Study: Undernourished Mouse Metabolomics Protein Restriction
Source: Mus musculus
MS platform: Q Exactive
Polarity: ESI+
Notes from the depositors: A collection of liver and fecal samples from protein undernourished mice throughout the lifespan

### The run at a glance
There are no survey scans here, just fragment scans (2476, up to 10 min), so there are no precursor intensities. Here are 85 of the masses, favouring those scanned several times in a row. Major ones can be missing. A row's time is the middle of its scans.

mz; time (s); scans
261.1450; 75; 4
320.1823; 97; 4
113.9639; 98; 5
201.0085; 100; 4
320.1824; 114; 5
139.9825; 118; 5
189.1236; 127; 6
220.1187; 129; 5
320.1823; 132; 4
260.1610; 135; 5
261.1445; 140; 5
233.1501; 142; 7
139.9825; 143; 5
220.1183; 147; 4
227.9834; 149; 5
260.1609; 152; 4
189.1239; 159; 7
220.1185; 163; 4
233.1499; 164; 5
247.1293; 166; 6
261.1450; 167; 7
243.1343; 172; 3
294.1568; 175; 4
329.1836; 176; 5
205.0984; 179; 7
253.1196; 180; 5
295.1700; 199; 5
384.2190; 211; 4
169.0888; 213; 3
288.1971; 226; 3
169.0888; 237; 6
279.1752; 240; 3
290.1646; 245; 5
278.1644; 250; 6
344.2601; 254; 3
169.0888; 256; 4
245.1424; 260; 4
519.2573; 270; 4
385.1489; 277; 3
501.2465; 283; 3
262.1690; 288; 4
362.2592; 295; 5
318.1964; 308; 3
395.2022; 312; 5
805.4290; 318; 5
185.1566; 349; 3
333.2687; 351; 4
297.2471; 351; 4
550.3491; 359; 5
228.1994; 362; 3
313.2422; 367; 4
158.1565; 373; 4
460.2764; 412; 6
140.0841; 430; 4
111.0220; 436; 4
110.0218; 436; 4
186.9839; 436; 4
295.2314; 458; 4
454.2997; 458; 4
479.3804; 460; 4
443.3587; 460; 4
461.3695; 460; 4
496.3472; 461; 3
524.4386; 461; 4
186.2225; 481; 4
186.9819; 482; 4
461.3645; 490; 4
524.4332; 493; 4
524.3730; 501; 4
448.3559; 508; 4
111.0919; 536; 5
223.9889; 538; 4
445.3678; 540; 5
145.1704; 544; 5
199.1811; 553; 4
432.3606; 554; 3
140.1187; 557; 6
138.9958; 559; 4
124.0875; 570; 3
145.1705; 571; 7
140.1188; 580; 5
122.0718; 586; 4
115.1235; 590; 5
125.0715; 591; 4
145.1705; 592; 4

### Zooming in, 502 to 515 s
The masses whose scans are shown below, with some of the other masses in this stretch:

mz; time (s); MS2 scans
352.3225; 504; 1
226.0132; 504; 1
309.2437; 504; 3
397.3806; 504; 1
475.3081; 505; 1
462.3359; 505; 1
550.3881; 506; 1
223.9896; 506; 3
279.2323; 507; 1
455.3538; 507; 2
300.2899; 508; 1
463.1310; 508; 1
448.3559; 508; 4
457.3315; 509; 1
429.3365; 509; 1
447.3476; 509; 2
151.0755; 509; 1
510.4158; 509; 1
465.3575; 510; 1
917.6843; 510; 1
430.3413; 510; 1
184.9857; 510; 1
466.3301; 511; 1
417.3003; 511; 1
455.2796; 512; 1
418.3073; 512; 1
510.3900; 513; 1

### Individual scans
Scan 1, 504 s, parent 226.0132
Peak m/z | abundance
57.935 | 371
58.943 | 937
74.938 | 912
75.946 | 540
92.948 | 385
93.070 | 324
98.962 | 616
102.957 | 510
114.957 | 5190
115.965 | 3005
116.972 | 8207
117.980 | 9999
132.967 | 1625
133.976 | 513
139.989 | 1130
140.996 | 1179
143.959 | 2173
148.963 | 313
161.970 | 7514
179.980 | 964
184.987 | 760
Likely inorganic or metal-containing ion. Estimated probability 0.80.

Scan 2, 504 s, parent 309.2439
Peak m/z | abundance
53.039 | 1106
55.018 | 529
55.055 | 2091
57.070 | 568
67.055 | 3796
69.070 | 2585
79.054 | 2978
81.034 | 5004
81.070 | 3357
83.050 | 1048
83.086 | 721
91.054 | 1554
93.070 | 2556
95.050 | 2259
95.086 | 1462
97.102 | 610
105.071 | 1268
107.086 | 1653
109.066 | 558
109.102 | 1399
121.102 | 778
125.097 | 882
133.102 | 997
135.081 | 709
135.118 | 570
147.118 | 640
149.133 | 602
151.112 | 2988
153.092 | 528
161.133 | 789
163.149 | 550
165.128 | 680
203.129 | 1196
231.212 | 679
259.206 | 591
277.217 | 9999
Tentatively the lipid FA 18:3;O methyl ester (C19H32O3, [M+H]+). Estimated probability 0.63.
Annotated peaks: 53.039 C4H5+ | 55.018 C3H3O+ | 55.055 C4H7+ | 57.070 C4H9+ | 67.055 C5H7+ | 69.070 C5H9+ | 79.054 C6H7+ | 81.034 C5H5O+ | 81.070 C6H9+ | 83.050 C5H7O+ | 83.086 C6H11+ | 91.054 C7H7+ | 93.070 C7H9+ | 95.050 C6H7O+ | 95.086 C7H11+ | 97.102 C7H13+ | 105.071 C8H9+ | 107.086 C8H11+ | 109.066 C7H9O+ | 109.102 C8H13+ | 121.102 C9H13+ | 125.097 C8H13O+ | 133.102 C10H13+ | 135.081 C9H11O+ | 135.118 C10H15+ | 147.118 C11H15+ | 149.133 C11H17+ | 151.112 C10H15O+ | 153.092 C9H13O2+ | 161.133 C12H17+ | 163.149 C12H19+ | 165.128 C11H17O+ | 231.212 C17H27+ (loss of C2H6O3) | 259.206 C18H27O+ | 277.217 C18H29O2+ (loss of CH4O)

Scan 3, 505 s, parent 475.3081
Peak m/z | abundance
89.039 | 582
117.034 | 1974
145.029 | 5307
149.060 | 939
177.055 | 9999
[M+H]+ of C28H42O6; a weak lead is COc1cc(C=CC(=O)OCCCCCCCCC=CCCCCCCCC(=O)O)ccc1O or something close to it. Estimated probability 0.51. Likely class: Cinnamic acids and derivatives.
Annotated peaks: 89.039 C7H5+ | 117.034 C8H5O+ | 145.029 C9H5O2+ | 149.060 C9H9O2+ | 177.055 C10H9O3+
Candidates for C28H42O6 [M+H]+, with the chance of each: COc1cc(C=CC(=O)OCCCCCCCCC=CCCCCCCCC(=O)O)ccc1O, p=0.24 | COC(=O)C=CCCCCCCCCCCCCCCOC(=O)C=Cc1ccc(O)c(OC)c1, p=0.12 | CCCCCCC(CC=CCCCCCCCC(=O)O)OC(=O)C=Cc1ccc(O)c(OC)c1, p=0.07 | something else, p=0.57

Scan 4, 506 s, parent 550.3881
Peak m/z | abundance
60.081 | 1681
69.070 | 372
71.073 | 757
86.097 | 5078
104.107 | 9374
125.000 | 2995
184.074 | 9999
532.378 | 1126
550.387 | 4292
Level 3: LPC 20:1 | C28H56NO7P | [M+H]+. The chain is known only by its carbons and double bonds.
Annotated peaks: 60.081 C3H10N+ | 86.097 C5H12N+ | 104.107 C5H14NO+ | 125.000 C2H6O4P+ | 184.074 C5H15NO4P+ | 532.378 C28H55NO6P+ (loss of H2O) | 550.387 C28H57NO7P+ (precursor)

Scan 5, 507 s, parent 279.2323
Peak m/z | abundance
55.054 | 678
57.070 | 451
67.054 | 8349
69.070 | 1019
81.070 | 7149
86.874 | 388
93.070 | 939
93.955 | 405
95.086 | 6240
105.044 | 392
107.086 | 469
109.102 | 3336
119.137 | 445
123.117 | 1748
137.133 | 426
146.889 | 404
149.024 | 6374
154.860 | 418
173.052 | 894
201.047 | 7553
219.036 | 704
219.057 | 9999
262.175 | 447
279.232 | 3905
The ion is C18H31O2+. Estimated probability 0.99. Likely class: Fatty Acyls.
Annotated peaks: 55.054 C4H7+ | 57.070 C4H9+ | 67.054 C5H7+ | 69.070 C5H9+ | 81.070 C6H9+ | 93.070 C7H9+ | 95.086 C7H11+ | 107.086 C8H11+ | 109.102 C8H13+ | 123.117 C9H15+ | 137.133 C10H17+ | 279.232 C18H31O2+ (precursor)

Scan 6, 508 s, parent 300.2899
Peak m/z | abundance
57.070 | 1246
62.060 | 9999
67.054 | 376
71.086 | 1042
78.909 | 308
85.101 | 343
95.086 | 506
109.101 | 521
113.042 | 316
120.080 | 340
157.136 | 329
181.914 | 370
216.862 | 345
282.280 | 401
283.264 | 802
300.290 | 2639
[M+H]+ of Palmitoylethanolamide (C18H37NO2); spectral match. CCCCCCCCCCCCCCCC(=O)NCCO Shorthand NAE 16:0. Chain, branch and double-bond positions are not determined. Belongs to Organic acids and derivatives / Carboximidic acids and derivatives.
Annotated peaks: 57.070 C4H9+ | 62.060 C2H8NO+ | 67.054 C5H7+ | 71.086 C5H11+ | 85.101 C6H13+ | 95.086 C7H11+ | 109.101 C8H13+ | 282.280 C18H36NO+ (loss of H2O) | 283.264 C18H35O2+ (loss of NH3) | 300.290 C18H38NO2+ (precursor)

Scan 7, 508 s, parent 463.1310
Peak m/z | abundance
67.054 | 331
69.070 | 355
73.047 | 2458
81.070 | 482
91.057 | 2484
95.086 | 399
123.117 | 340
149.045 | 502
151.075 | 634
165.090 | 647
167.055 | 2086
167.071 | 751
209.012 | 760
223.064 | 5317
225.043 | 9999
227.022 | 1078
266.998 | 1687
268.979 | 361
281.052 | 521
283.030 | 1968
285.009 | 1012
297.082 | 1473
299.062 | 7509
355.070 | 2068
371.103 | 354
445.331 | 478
Likely siloxane background ion. Estimated probability 0.92.

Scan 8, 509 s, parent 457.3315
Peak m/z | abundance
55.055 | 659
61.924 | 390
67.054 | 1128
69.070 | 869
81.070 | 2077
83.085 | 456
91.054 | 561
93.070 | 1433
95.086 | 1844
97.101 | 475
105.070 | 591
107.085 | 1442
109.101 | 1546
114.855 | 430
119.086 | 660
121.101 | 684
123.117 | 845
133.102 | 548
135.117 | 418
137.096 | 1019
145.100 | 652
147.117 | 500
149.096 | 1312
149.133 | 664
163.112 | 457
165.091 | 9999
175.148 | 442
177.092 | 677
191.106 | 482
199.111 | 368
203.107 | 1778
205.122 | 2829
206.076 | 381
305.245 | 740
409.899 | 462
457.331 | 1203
[M+H]+ of C29H44O4; a weak lead is CC(=CCCC(C)=CCCC1(C)CCc2c(C)c(O)c(C)c(C)c2O1)CCC=C(CO)CO or something close to it. Estimated probability 0.50. Likely class: Prenol lipids.
Annotated peaks: 55.055 C4H7+ | 67.054 C5H7+ | 69.070 C5H9+ | 81.070 C6H9+ | 83.085 C6H11+ | 91.054 C7H7+ | 93.070 C7H9+ | 95.086 C7H11+ | 97.101 C7H13+ | 105.070 C8H9+ | 107.085 C8H11+ | 109.101 C8H13+ | 119.086 C9H11+ | 121.101 C9H13+ | 123.117 C9H15+ | 133.102 C10H13+ | 135.117 C10H15+ | 137.096 C9H13O+ | 145.100 C11H13+ | 147.117 C11H15+ | 149.096 C10H13O+ | 149.133 C11H17+ | 163.112 C11H15O+ | 165.091 C10H13O2+ | 175.148 C13H19+ | 177.092 C11H13O2+ | 191.106 C12H15O2+ | 203.107 C13H15O2+ | 205.122 C13H17O2+ | 305.245 C20H33O2+ | 457.331 C29H45O4+ (precursor)
Candidates for C29H44O4 [M+H]+, with the chance of each: CC(=CCCC(C)=CCCC1(C)CCc2c(C)c(O)c(C)c(C)c2O1)CCC=C(CO)CO, p=0.15 | CC(=CCCC1(C)CCc2c(C)c(O)c(C)c(C)c2O1)CCC=C(C)CCCC(C)C(=O)O (in silico), p=0.05 | something else, p=0.80

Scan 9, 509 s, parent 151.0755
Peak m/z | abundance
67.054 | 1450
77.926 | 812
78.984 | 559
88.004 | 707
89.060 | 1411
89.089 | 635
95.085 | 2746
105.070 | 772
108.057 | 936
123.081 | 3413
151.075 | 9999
The ion is C9H11O2+. May be an in-source fragment. Estimated probability 0.92.
Annotated peaks: 67.054 C5H7+ (loss of C4H4O2) | 95.085 C7H11+ (loss of C2O2) | 105.070 C8H9+ (loss of CH2O2) | 123.081 C8H11O+ (loss of CO) | 151.075 C9H11O2+ (precursor)

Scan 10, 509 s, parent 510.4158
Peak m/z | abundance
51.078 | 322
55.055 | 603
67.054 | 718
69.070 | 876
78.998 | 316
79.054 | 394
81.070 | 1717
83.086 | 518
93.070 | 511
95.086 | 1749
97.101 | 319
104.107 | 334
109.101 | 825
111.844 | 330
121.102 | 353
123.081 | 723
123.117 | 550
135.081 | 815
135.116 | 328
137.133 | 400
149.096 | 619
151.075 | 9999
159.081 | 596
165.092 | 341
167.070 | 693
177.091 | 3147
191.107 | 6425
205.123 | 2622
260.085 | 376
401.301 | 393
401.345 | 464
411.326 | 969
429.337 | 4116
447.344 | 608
Ion formula probably C30H56NO5+. Estimated probability 0.74.
Annotated peaks: 55.055 C4H7+ | 67.054 C5H7+ | 69.070 C5H9+ | 81.070 C6H9+ | 83.086 C6H11+ | 93.070 C7H9+ | 95.086 C7H11+ | 109.101 C8H13+ | 123.081 C8H11O+ | 123.117 C9H15+ | 135.081 C9H11O+ | 137.133 C10H17+ | 149.096 C10H13O+ | 151.075 C9H11O2+ | 159.081 C11H11O+ | 167.070 C9H11O3+ | 177.091 C11H13O2+ | 191.107 C12H15O2+ | 205.123 C13H17O2+ | 411.326 C28H43O2+ | 429.337 C28H45O3+ | 447.344 C28H47O4+

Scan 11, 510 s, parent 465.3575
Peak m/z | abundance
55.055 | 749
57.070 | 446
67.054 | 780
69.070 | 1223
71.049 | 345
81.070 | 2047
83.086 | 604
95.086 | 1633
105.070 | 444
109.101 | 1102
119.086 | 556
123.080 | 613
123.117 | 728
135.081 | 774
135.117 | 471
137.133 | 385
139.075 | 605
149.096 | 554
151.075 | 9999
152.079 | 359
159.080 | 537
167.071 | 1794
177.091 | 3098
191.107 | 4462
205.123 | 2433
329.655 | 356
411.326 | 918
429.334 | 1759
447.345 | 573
Ion C28H49O5+, likely [M+H]+ of C28H48O5; structure open. Estimated probability 0.89. Likely class: Prenol lipids.
Annotated peaks: 55.055 C4H7+ | 57.070 C4H9+ | 67.054 C5H7+ | 69.070 C5H9+ | 81.070 C6H9+ | 83.086 C6H11+ | 95.086 C7H11+ | 105.070 C8H9+ | 109.101 C8H13+ | 119.086 C9H11+ | 123.080 C8H11O+ | 123.117 C9H15+ | 135.081 C9H11O+ | 135.117 C10H15+ | 139.075 C8H11O2+ | 149.096 C10H13O+ | 151.075 C9H11O2+ | 159.080 C11H11O+ | 167.071 C9H11O3+ | 177.091 C11H13O2+ | 191.107 C12H15O2+ | 205.123 C13H17O2+ | 411.326 C28H43O2+ (loss of 3 H2O) | 429.334 C28H45O3+ (loss of 2 H2O) | 447.345 C28H47O4+ (loss of H2O)
Candidates for C28H48O5 [M+H]+, with the chance of each: Cc1c(O)cc2c(c1C)OC(C)(CCCC(C)CCCC(C)(O)CCC(O)C(C)(C)O)CC2 (in silico), p=0.13 | Cc1cc(O)c(C)c(CCC(C)(O)CCCC(C)CCCC(C)CCCC(C)C(=O)O)c1O (in silico), p=0.03 | something else, p=0.84

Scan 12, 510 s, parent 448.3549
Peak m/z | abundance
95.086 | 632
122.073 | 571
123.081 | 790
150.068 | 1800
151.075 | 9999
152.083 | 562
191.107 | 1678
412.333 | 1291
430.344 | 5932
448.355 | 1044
Ion formula probably C28H47O4+. What was isolated is the M+1 isotope of that ion. Estimated probability 0.66.

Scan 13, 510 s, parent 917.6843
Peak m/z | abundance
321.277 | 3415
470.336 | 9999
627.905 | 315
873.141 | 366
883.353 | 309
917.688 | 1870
Ion formula probably C58H93O8+. This ion alone may not settle the call. Estimated probability 0.62.
Annotated peaks: 321.277 C21H37O2+ | 917.688 C58H93O8+ (precursor)

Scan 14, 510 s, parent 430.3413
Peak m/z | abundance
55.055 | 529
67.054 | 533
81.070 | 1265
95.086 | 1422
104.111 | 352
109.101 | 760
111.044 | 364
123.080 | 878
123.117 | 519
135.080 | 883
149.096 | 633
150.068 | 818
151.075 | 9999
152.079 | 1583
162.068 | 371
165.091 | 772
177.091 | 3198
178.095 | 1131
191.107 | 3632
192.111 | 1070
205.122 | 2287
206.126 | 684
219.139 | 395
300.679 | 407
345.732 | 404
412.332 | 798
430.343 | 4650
The ion is C28H45O3+. Estimated probability 0.95. Likely class: Prenol lipids. What was isolated is the M+1 isotope of that ion.

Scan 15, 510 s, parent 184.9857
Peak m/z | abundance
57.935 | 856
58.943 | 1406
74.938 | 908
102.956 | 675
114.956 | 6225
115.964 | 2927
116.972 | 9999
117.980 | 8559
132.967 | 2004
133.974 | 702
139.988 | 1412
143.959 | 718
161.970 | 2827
Likely inorganic or metal-containing ion. Estimated probability 0.80.

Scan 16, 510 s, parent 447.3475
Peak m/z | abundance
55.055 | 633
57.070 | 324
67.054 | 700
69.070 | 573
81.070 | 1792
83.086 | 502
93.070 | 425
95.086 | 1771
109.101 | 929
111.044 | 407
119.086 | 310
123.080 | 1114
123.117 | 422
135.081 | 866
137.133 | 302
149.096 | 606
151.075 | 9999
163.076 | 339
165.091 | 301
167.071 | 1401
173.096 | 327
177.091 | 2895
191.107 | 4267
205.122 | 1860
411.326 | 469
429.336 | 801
Comes out with scan 11, and together they fit one molecule, C28H48O5, as [M+H]+ there and [M+H-H2O]+ here. So this ion is probably C28H47O4+.
Annotated peaks: 55.055 C4H7+ | 67.054 C5H7+ | 69.070 C5H9+ | 81.070 C6H9+ | 83.086 C6H11+ | 93.070 C7H9+ | 95.086 C7H11+ | 109.101 C8H13+ | 111.044 C6H7O2+ | 123.080 C8H11O+ | 123.117 C9H15+ | 135.081 C9H11O+ | 149.096 C10H13O+ | 151.075 C9H11O2+ | 167.071 C9H11O3+ | 177.091 C11H13O2+ | 191.107 C12H15O2+ | 205.122 C13H17O2+ | 411.326 C28H43O2+ (loss of 2 H2O) | 429.336 C28H45O3+ (loss of H2O)

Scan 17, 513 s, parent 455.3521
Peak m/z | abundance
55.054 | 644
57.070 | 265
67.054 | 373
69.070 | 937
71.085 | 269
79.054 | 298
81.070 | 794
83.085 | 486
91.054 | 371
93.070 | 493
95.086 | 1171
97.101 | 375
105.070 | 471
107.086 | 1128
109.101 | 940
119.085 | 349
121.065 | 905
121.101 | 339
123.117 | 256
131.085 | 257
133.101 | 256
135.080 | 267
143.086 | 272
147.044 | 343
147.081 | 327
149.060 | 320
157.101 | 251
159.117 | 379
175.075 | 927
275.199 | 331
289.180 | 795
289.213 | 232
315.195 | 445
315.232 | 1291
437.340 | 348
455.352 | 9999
The ion is C30H47O3+. Estimated probability 1.00.
Annotated peaks: 55.054 C4H7+ | 57.070 C4H9+ | 67.054 C5H7+ | 69.070 C5H9+ | 71.085 C5H11+ | 79.054 C6H7+ | 81.070 C6H9+ | 83.085 C6H11+ | 91.054 C7H7+ | 93.070 C7H9+ | 95.086 C7H11+ | 97.101 C7H13+ | 105.070 C8H9+ | 107.086 C8H11+ | 109.101 C8H13+ | 119.085 C9H11+ | 121.065 C8H9O+ | 121.101 C9H13+ | 123.117 C9H15+ | 131.085 C10H11+ | 133.101 C10H13+ | 135.080 C9H11O+ | 143.086 C11H11+ | 147.044 C9H7O2+ | 147.081 C10H11O+ | 149.060 C9H9O2+ | 157.101 C12H13+ | 159.117 C12H15+ | 175.075 C11H11O2+ | 275.199 C18H27O2+ | 289.180 C18H25O3+ | 315.195 C20H27O3+ | 315.232 C21H31O2+ | 437.340 C30H45O2+ (loss of H2O) | 455.352 C30H47O3+ (precursor)

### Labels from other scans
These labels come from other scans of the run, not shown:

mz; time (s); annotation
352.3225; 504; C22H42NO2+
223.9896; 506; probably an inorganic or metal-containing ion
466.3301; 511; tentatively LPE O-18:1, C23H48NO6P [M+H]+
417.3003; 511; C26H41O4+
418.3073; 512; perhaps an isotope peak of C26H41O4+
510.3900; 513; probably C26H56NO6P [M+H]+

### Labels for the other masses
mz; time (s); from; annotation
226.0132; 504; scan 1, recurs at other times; probably an inorganic or metal-containing ion (perhaps background, or a peak's tail)
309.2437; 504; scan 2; tentatively FA 18:3;O methyl ester, C19H32O3 [M+H]+
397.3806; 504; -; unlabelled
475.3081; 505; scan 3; tentatively COc1cc(C=CC(=O)OCCCCCCCCC=CCCCCCCCC(=O)O)ccc1O or an isomer, C28H42O6 [M+H]+
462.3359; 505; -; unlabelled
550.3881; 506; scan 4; LPC 20:1, C28H56NO7P [M+H]+
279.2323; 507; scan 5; C18H31O2+
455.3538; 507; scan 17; C30H47O3+
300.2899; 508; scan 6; putatively Palmitoylethanolamide or an isomer, C18H37NO2 [M+H]+
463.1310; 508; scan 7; probably a siloxane background ion
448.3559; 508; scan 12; perhaps an isotope peak of C28H47O4+
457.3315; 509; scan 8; tentatively CC(=CCCC(C)=CCCC1(C)CCc2c(C)c(O)c(C)c(C)c2O1)CCC=C(CO)CO or an isomer, C29H44O4 [M+H]+
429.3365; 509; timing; probably [M+H-2H2O]+ of the molecule that gives 465.3575 (C28H48O5)
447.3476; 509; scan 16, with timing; probably [M+H-H2O]+ of the molecule that gives 465.3575 (C28H48O5)
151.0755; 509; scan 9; C9H11O2+
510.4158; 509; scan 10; tentatively C30H56NO5+
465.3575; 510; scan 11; probably C28H48O5 [M+H]+
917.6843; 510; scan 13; tentatively C58H93O8+
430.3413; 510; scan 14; perhaps an isotope peak of C28H45O3+
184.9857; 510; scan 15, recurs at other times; probably an inorganic or metal-containing ion (perhaps background, or a peak's tail)
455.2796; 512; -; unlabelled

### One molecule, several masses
- At 510 s, 3 masses probably come from one molecule, C28H48O5: 465.3575 [M+H]+, 447.3476 [M+H-H2O]+ and 429.3365 [M+H-2H2O]+.